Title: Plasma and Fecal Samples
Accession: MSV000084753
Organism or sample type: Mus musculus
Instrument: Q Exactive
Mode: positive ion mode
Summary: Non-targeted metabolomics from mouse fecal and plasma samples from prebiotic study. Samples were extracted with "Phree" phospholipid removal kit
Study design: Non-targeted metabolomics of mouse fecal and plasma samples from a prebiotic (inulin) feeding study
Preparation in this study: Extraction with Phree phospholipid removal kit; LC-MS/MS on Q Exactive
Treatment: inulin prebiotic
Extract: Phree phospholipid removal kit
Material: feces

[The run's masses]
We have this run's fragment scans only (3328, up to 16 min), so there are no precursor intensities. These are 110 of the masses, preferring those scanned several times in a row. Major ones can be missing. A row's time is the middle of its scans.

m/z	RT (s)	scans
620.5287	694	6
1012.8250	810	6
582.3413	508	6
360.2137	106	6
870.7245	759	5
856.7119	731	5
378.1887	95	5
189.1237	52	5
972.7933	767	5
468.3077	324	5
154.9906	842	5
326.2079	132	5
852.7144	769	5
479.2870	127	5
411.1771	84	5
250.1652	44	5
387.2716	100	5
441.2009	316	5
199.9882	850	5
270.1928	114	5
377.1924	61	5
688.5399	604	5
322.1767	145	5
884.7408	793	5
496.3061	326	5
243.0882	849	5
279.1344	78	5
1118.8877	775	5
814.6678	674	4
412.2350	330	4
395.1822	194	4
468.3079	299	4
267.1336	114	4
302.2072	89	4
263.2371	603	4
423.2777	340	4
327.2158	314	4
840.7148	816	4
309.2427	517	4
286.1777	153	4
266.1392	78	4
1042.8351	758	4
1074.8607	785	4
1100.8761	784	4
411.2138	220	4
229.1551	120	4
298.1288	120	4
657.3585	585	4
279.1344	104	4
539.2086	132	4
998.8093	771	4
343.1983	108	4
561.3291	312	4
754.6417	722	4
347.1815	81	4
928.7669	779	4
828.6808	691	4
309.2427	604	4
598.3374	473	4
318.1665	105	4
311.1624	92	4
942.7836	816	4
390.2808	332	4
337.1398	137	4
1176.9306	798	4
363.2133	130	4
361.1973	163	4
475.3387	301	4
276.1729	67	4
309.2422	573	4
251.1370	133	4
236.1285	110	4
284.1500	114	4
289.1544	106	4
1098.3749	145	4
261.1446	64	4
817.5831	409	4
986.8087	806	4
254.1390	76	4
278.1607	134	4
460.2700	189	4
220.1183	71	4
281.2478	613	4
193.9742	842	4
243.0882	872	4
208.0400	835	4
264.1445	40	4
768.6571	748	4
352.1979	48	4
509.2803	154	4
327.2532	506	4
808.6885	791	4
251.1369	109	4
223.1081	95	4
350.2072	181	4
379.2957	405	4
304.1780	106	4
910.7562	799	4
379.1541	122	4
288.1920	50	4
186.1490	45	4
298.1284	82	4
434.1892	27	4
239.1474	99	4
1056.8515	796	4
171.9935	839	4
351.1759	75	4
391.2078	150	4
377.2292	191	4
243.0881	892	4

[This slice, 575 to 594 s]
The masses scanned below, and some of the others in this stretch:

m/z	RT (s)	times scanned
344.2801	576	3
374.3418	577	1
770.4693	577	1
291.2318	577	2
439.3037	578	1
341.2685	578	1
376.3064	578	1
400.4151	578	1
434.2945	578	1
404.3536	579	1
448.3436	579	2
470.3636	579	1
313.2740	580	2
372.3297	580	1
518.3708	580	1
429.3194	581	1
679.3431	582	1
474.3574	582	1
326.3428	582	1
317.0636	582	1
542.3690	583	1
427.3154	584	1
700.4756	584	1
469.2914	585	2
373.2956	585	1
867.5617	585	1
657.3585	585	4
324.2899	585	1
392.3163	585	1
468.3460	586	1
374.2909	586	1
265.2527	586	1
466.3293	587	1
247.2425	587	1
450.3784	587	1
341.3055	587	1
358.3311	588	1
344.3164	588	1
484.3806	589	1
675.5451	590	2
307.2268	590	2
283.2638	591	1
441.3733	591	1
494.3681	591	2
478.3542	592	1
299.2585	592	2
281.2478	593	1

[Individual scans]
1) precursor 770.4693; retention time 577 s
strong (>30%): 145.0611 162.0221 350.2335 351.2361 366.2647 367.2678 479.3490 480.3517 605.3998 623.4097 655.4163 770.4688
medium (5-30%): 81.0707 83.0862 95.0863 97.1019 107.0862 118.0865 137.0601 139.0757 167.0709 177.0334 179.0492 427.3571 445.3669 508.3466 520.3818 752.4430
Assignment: Small ions: 145.0611 C5H9N2O3+, 118.0865 C5H12NO2+, 107.0862 C8H11+, 97.1019 C7H13+, 95.0863 C7H11+, 83.0862 C6H11+, 81.0707 C6H9+.

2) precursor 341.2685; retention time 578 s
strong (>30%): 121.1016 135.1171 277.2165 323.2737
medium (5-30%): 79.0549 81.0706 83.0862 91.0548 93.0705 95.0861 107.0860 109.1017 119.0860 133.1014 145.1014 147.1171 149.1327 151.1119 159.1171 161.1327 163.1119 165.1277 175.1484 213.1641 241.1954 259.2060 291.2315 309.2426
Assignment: Likely formula C20H36O4 ([M+H]+, ion C20H37O4+).
Ranked candidates for C20H36O4 [M+H]+: 0.34 dimethyl (E)-octadec-9-enedioate, COC(=O)CCCCCCCC=CCCCCCCCC(=O)OC | 0.66 something else
Assigned peaks: 79.0549 = C6H7+ | 81.0706 = C6H9+ | 83.0862 = C6H11+ | 91.0548 = C7H7+ | 93.0705 = C7H9+ | 95.0861 = C7H11+ | 107.0860 = C8H11+ | 109.1017 = C8H13+ | 119.0860 = C9H11+ | 121.1016 = C9H13+ | 133.1014 = C10H13+ | 135.1171 = C10H15+ | 145.1014 = C11H13+ | 147.1171 = C11H15+ | 149.1327 = C11H17+ | 151.1119 = C10H15O+ | 159.1171 = C12H15+ | 161.1327 = C12H17+ | 163.1119 = C11H15O+ | 165.1277 = C11H17O+ | 175.1484 = C13H19+ | 241.1954 = C18H25+ | 259.2060 = C18H27O+ | 277.2165 = C18H29O2+ | 291.2315 = C19H31O2+ | 309.2426 = C19H33O3+ loss of CH4O

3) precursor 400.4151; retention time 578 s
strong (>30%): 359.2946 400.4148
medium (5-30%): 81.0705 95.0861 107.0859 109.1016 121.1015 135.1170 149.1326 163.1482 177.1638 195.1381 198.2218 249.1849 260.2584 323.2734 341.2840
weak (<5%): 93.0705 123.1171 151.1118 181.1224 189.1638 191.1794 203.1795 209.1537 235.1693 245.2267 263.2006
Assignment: Small ions: 163.1482 C12H19+, 149.1326 C11H17+, 135.1170 C10H15+, 123.1171 C9H15+, 121.1015 C9H13+, 109.1016 C8H13+, 107.0859 C8H11+, 95.0861 C7H11+, 93.0705 C7H9+, 81.0705 C6H9+.

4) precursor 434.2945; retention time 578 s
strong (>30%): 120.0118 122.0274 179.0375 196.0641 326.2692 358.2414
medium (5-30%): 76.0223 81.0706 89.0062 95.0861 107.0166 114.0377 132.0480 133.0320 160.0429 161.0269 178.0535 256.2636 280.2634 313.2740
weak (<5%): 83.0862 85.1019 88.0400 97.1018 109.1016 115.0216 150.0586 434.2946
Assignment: [M+H]+ of C22H43NO5S; a weak lead is CCCCCCCCCCCCCCCC(=O)NC(CSCC(O)CO)C(=O)O or something close to it. Likely class: Carboxylic acids and derivatives.
Assigned peaks: 76.0223 = C2H6NS+ | 81.0706 = C6H9+ | 83.0862 = C6H11+ | 88.0400 = C3H6NO2+ | 89.0062 = C3H5OS+ | 95.0861 = C7H11+ | 107.0166 = C3H7O2S+ | 109.1016 = C8H13+ | 114.0377 = C5H8NS+ | 120.0118 = C3H6NO2S+ | 122.0274 = C3H8NO2S+ | 132.0480 = C5H10NOS+ | 133.0320 = C5H9O2S+ | 150.0586 = C5H12NO2S+ | 160.0429 = C6H10NO2S+ | 161.0269 = C6H9O3S+ | 178.0535 = C6H12NO3S+ | 179.0375 = C6H11O4S+ | 196.0641 = C6H14NO4S+ | 256.2636 = C16H34NO+ | 280.2634 = C18H34NO+ | 313.2740 = C19H37O3+ | 326.2692 = C19H36NO3+ | 358.2414 = C19H36NO3S+ loss of C3H8O2 | 434.2946 = C22H44NO5S+ (precursor)

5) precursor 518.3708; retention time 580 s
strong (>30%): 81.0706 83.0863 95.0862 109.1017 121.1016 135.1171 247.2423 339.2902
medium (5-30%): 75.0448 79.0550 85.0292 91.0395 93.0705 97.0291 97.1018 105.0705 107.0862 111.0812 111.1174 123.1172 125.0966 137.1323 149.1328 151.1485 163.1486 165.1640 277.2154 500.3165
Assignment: Small ions: 165.1640 C12H21+, 163.1486 C12H19+, 151.1485 C11H19+, 149.1328 C11H17+, 137.1323 C10H17+, 135.1171 C10H15+, 125.0966 C8H13O+, 123.1172 C9H15+, 121.1016 C9H13+, 111.1174 C8H15+, 111.0812 C7H11O+, 109.1017 C8H13+, 107.0862 C8H11+, 105.0705 C8H9+, 97.1018 C7H13+, 97.0291 C5H5O2+, 95.0862 C7H11+, 93.0705 C7H9+, 91.0395 C3H7O3+, 85.0292 C4H5O2+, 83.0863 C6H11+, 81.0706 C6H9+, 79.0550 C6H7+, 75.0448 C3H7O2+. Formula candidates: C27H52NO8+, score 0.32.

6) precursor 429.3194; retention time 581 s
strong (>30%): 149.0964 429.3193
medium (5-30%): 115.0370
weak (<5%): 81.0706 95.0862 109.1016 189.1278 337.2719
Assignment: Likely formula C22H46O6 ([M+Na]+, ion C22H46NaO6+).
Assigned peaks: 81.0706 = C6H9+ | 115.0370 = C3H8NaO3+ | 149.0964 = C10H13O+ | 337.2719 = C19H38NaO3+ loss of C3H8O3 | 429.3193 = C22H46NaO6+ (precursor)

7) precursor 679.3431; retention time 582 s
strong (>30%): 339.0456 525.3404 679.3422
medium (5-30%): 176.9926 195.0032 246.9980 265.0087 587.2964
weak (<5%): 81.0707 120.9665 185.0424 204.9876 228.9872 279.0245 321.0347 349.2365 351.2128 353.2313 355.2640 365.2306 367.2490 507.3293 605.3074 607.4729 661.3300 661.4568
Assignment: Tentative composition C30H57NaO13P+.
Assigned peaks: 176.9926 = C3H7NaO5P+ | 185.0424 = C6H10NaO5+ | 195.0032 = C3H9NaO6P+ | 204.9876 = C4H7NaO6P+ | 228.9872 = C6H7NaO6P+ | 246.9980 = C6H9NaO7P+ | 265.0087 = C6H11NaO8P+ | 279.0245 = C7H13NaO8P+ | 365.2306 = C19H34NaO5+ | 367.2490 = C21H35O5+ | 507.3293 = C27H48NaO7+ | 525.3404 = C27H50NaO8+ | 679.3422 = C30H57NaO13P+ (precursor)

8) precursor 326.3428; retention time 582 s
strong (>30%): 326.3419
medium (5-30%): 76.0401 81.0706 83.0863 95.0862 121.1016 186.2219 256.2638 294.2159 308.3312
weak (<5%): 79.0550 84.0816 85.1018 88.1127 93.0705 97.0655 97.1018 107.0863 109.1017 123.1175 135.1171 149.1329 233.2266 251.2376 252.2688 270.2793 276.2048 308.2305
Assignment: Likely formula C21H43NO ([M+H]+, ion C21H44NO+).
Assigned peaks: 79.0550 = C6H7+ | 81.0706 = C6H9+ | 83.0863 = C6H11+ | 84.0816 = C5H10N+ | 85.1018 = C6H13+ | 88.1127 = C5H14N+ | 93.0705 = C7H9+ | 95.0862 = C7H11+ | 97.0655 = C6H9O+ | 97.1018 = C7H13+ | 107.0863 = C8H11+ | 109.1017 = C8H13+ | 121.1016 = C9H13+ | 123.1175 = C9H15+ | 135.1171 = C10H15+ | 149.1329 = C11H17+ | 186.2219 = C12H28N+ | 252.2688 = C17H34N+ loss of C4H10O | 256.2638 = C16H34NO+ loss of C5H10 | 270.2793 = C17H36NO+ loss of C4H8 | 308.3312 = C21H42N+ loss of H2O | 326.3419 = C21H44NO+ (precursor)

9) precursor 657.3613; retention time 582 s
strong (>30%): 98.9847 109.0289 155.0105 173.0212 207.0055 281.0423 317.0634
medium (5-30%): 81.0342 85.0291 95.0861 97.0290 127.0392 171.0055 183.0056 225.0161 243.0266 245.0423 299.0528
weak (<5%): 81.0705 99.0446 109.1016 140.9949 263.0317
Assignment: Small ions: 127.0392 C6H7O3+, 109.0289 C6H5O2+, 97.0290 C5H5O2+, 95.0861 C7H11+, 85.0291 C4H5O2+, 81.0342 C5H5O+. Formula candidates: C30H58O13P+, score 0.26; C35H54NaO10+, score 0.08.

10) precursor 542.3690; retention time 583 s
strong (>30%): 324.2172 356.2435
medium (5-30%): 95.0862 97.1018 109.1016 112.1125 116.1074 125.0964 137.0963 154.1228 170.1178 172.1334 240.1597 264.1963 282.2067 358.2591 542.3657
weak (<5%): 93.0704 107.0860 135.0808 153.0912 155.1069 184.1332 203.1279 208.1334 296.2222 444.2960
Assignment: Formula candidates: C29H52NO8+, score 0.79. Under C29H52NO8+: assigned product ions: 358.2591 C19H36NO5+, 356.2435 C19H34NO5+, 324.2172 C18H30NO4+, 282.2067 C16H28NO3+, 264.1963 C16H26NO2+, 240.1597 C13H22NO3+, 203.1279 C10H19O4+, 172.1334 C9H18NO2+, 170.1178 C9H16NO2+, 154.1228 C9H16NO+, 137.0963 C9H13O+, 125.0964 C8H13O+, 116.1074 C6H14NO+, 112.1125 C7H14N+, 109.1016 C8H13+, 107.0860 C8H11+, 97.1018 C7H13+, 95.0862 C7H11+.

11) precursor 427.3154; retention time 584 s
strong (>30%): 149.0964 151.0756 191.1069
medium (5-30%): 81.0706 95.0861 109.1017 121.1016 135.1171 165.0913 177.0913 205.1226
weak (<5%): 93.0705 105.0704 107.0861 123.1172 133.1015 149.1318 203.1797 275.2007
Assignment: Small ions: 149.0964 C10H13O+, 135.1171 C10H15+, 121.1016 C9H13+, 109.1017 C8H13+, 95.0861 C7H11+, 81.0706 C6H9+.

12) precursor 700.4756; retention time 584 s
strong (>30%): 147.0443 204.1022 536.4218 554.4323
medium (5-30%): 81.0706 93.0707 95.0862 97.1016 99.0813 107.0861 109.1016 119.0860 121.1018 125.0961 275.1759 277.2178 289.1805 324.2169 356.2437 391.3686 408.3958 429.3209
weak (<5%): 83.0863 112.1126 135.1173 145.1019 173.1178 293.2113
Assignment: Small ions: 121.1018 C9H13+, 119.0860 C9H11+, 109.1016 C8H13+, 107.0861 C8H11+, 99.0813 C6H11O+, 97.1016 C7H13+, 95.0862 C7H11+, 93.0707 C7H9+, 81.0706 C6H9+.

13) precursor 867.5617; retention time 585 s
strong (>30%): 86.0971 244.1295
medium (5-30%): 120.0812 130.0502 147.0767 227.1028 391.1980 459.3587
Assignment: Small ions: 147.0767 C5H11N2O3+, 130.0502 C5H8NO3+, 120.0812 C8H10N+, 86.0971 C5H12N+.

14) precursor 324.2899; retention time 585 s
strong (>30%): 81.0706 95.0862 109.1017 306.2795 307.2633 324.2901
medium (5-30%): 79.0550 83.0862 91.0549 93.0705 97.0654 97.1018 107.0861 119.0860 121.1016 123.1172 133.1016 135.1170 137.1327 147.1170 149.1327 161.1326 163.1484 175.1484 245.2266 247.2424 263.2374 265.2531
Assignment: Likely formula C20H37NO2 ([M+H]+, ion C20H38NO2+).
Assigned peaks: 79.0550 = C6H7+ | 81.0706 = C6H9+ | 83.0862 = C6H11+ | 91.0549 = C7H7+ | 93.0705 = C7H9+ | 95.0862 = C7H11+ | 97.0654 = C6H9O+ | 97.1018 = C7H13+ | 107.0861 = C8H11+ | 109.1017 = C8H13+ | 119.0860 = C9H11+ | 121.1016 = C9H13+ | 123.1172 = C9H15+ | 133.1016 = C10H13+ | 135.1170 = C10H15+ | 137.1327 = C10H17+ | 147.1170 = C11H15+ | 149.1327 = C11H17+ | 161.1326 = C12H17+ | 163.1484 = C12H19+ | 175.1484 = C13H19+ | 245.2266 = C18H29+ | 247.2424 = C18H31+ loss of C2H7NO2 | 263.2374 = C18H31O+ loss of C2H7NO | 265.2531 = C18H33O+ loss of C2H5NO | 306.2795 = C20H36NO+ loss of H2O | 307.2633 = C20H35O2+ loss of NH3 | 324.2901 = C20H38NO2+ (precursor)

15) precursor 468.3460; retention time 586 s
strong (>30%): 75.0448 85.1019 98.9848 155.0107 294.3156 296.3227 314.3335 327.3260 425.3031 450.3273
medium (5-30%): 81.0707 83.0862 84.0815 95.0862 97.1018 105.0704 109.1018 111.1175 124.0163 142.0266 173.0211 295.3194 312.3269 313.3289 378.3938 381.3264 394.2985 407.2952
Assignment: A weak lead: LPE O-18:0, C23H50NO6P, [M+H]+.
Assigned peaks: 75.0448 = C3H7O2+ | 81.0707 = C6H9+ | 83.0862 = C6H11+ | 84.0815 = C5H10N+ | 85.1019 = C6H13+ | 95.0862 = C7H11+ | 97.1018 = C7H13+ | 98.9848 = H4O4P+ | 105.0704 = C8H9+ | 109.1018 = C8H13+ | 111.1175 = C8H15+ | 124.0163 = C2H7NO3P+ | 142.0266 = C2H9NO4P+ | 155.0107 = C3H8O5P+ | 173.0211 = C3H10O6P+ | 294.3156 = C20H40N+ | 312.3269 = C20H42NO+ | 327.3260 = C21H43O2+ | 425.3031 = C21H46O6P+ loss of C2H5N

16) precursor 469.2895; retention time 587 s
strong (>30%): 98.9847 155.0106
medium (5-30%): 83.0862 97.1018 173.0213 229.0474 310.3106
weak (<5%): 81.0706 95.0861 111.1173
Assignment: A weak lead: LPG O-16:1, C22H45O8P, [M+H]+.
Assigned peaks: 83.0862 = C6H11+ | 95.0861 = C7H11+ | 97.1018 = C7H13+ | 98.9847 = H4O4P+ | 155.0106 = C3H8O5P+ | 173.0213 = C3H10O6P+ | 229.0474 = C6H14O7P+

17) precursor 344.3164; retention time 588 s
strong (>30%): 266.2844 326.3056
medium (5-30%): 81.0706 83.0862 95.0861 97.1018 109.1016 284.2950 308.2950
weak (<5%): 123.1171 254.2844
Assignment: Likely the lipid Cer 20:0;O2 (C20H41NO3, [M+H]+).
Assigned peaks: 81.0706 = C6H9+ | 83.0862 = C6H11+ | 95.0861 = C7H11+ | 97.1018 = C7H13+ | 109.1016 = C8H13+ | 254.2844 = C17H36N+ loss of C3H6O3 | 266.2844 = C18H36N+ loss of C2H6O3 | 284.2950 = C18H38NO+ loss of C2H4O2 | 308.2950 = C20H38NO+ loss of 2 H2O | 326.3056 = C20H40NO2+ loss of H2O

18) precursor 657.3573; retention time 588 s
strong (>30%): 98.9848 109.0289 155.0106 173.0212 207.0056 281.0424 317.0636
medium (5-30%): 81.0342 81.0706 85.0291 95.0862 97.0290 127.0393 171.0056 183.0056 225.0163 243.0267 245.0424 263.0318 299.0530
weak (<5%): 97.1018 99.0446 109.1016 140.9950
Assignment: Small ions: 127.0393 C6H7O3+, 109.0289 C6H5O2+, 97.0290 C5H5O2+, 95.0862 C7H11+, 85.0291 C4H5O2+, 81.0706 C6H9+, 81.0342 C5H5O+.

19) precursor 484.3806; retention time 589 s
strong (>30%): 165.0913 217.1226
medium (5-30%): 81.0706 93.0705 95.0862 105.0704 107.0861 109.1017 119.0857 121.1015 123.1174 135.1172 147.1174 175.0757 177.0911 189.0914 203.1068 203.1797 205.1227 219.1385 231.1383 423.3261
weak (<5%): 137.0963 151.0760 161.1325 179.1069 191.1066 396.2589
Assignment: Tentative composition C31H50NO3+.
Assigned peaks: 81.0706 = C6H9+ | 93.0705 = C7H9+ | 95.0862 = C7H11+ | 105.0704 = C8H9+ | 107.0861 = C8H11+ | 109.1017 = C8H13+ | 119.0857 = C9H11+ | 121.1015 = C9H13+ | 123.1174 = C9H15+ | 135.1172 = C10H15+ | 137.0963 = C9H13O+ | 147.1174 = C11H15+ | 151.0760 = C9H11O2+ | 161.1325 = C12H17+ | 165.0913 = C10H13O2+ | 175.0757 = C11H11O2+ | 177.0911 = C11H13O2+ | 179.1069 = C11H15O2+ | 189.0914 = C12H13O2+ | 191.1066 = C12H15O2+ | 203.1068 = C13H15O2+ | 203.1797 = C15H23+ | 205.1227 = C13H17O2+ | 217.1226 = C14H17O2+ | 219.1385 = C14H19O2+ | 231.1383 = C15H19O2+ | 423.3261 = C29H43O2+ loss of C2H7NO

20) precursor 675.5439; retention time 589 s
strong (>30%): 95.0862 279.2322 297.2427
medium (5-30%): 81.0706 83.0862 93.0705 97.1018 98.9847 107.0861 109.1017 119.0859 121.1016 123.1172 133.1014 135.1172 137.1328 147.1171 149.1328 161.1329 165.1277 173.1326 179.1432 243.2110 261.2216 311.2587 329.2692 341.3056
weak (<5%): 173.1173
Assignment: Small ions: 173.1326 C13H17+, 161.1329 C12H17+, 149.1328 C11H17+, 147.1171 C11H15+, 137.1328 C10H17+, 135.1172 C10H15+, 133.1014 C10H13+, 123.1172 C9H15+, 121.1016 C9H13+, 119.0859 C9H11+, 109.1017 C8H13+, 107.0861 C8H11+, 97.1018 C7H13+, 95.0862 C7H11+, 93.0705 C7H9+, 83.0862 C6H11+, 81.0706 C6H9+. Formula candidates: C37H76N2O6P+, score 0.25.

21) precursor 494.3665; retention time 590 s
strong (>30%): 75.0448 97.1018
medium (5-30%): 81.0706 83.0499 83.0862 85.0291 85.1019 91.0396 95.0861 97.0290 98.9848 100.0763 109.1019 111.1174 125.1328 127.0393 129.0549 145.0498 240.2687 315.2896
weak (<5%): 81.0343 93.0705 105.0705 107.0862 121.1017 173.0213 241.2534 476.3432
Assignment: Formula candidates: C29H52NO3S+, score 0.82. If right, neutral C29H51NO3S, [M+H]+. Under C29H52NO3S+: peaks explained: 315.2896 C19H39O3+, 240.2687 C16H34N+, 129.0549 C6H9O3+, 127.0393 C6H7O3+, 125.1328 C9H17+, 111.1174 C8H15+, 109.1019 C8H13+, 105.0705 C8H9+, 100.0763 C5H10NO+, 97.1018 C7H13+, 97.0290 C5H5O2+, 95.0861 C7H11+, 93.0705 C7H9+, 91.0396 C3H7O3+, 85.1019 C6H13+, 85.0291 C4H5O2+, 83.0862 C6H11+, 83.0499 C5H7O+, 81.0706 C6H9+, 75.0448 C3H7O2+.

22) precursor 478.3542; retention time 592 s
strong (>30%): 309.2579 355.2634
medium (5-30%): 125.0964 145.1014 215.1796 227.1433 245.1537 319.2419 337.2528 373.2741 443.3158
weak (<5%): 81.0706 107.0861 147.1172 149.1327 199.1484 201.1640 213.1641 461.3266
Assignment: Composition C28H48NO5+; not identified further. Much of the strong signal is not assigned to this ion.

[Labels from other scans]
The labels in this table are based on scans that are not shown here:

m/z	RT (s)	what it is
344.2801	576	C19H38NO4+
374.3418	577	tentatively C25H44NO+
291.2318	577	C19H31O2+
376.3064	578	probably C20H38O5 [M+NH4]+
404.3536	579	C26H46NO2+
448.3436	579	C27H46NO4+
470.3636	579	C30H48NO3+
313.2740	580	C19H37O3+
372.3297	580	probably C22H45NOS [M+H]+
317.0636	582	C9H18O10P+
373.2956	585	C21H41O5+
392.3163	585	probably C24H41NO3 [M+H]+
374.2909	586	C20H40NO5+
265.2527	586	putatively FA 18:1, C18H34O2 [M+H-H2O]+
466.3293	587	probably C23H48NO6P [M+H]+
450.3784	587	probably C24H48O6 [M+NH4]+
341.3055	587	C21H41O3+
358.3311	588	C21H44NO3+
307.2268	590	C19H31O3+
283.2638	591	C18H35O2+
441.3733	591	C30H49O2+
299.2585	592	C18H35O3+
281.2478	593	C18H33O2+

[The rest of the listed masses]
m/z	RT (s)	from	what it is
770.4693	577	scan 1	unassigned
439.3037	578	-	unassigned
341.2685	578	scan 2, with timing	probably [M+H-H2O]+ of the molecule that gives 376.3064 (C20H38O5)
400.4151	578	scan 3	unassigned
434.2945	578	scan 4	tentatively CCCCCCCCCCCCCCCC(=O)NC(CSCC(O)CO)C(=O)O or an isomer, C22H43NO5S [M+H]+
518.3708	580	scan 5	unassigned
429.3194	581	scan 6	probably C22H46O6 [M+Na]+
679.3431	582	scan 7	tentatively C30H57NaO13P+
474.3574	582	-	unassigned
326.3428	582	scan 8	probably C21H43NO [M+H]+
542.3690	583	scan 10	unassigned
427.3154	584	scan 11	unassigned
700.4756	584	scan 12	unassigned
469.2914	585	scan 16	tentatively LPG O-16:1, C22H45O8P [M+H]+
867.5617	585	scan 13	unassigned
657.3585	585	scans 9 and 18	unassigned
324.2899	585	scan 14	probably C20H37NO2 [M+H]+
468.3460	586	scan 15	tentatively LPE O-18:0, C23H50NO6P [M+H]+
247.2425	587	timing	probably [M+H-2H2O]+ of the molecule that gives 265.2527 (putatively FA 18:1)
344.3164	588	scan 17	likely Cer 20:0;O2, C20H41NO3 [M+H]+
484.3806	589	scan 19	tentatively C31H50NO3+
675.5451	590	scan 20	unassigned
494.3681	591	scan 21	unassigned
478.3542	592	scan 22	probably C28H48NO5+ (the spectrum may be mixed)

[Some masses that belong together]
- At 578 s, 2 masses probably come from one molecule, C20H38O5: 376.3064 [M+NH4]+ and 341.2685 [M+H-H2O]+.
- At 586 s, 2 masses probably come from one molecule, putatively FA 18:1 (C18H34O2): 265.2527 [M+H-H2O]+ and 247.2425 [M+H-2H2O]+.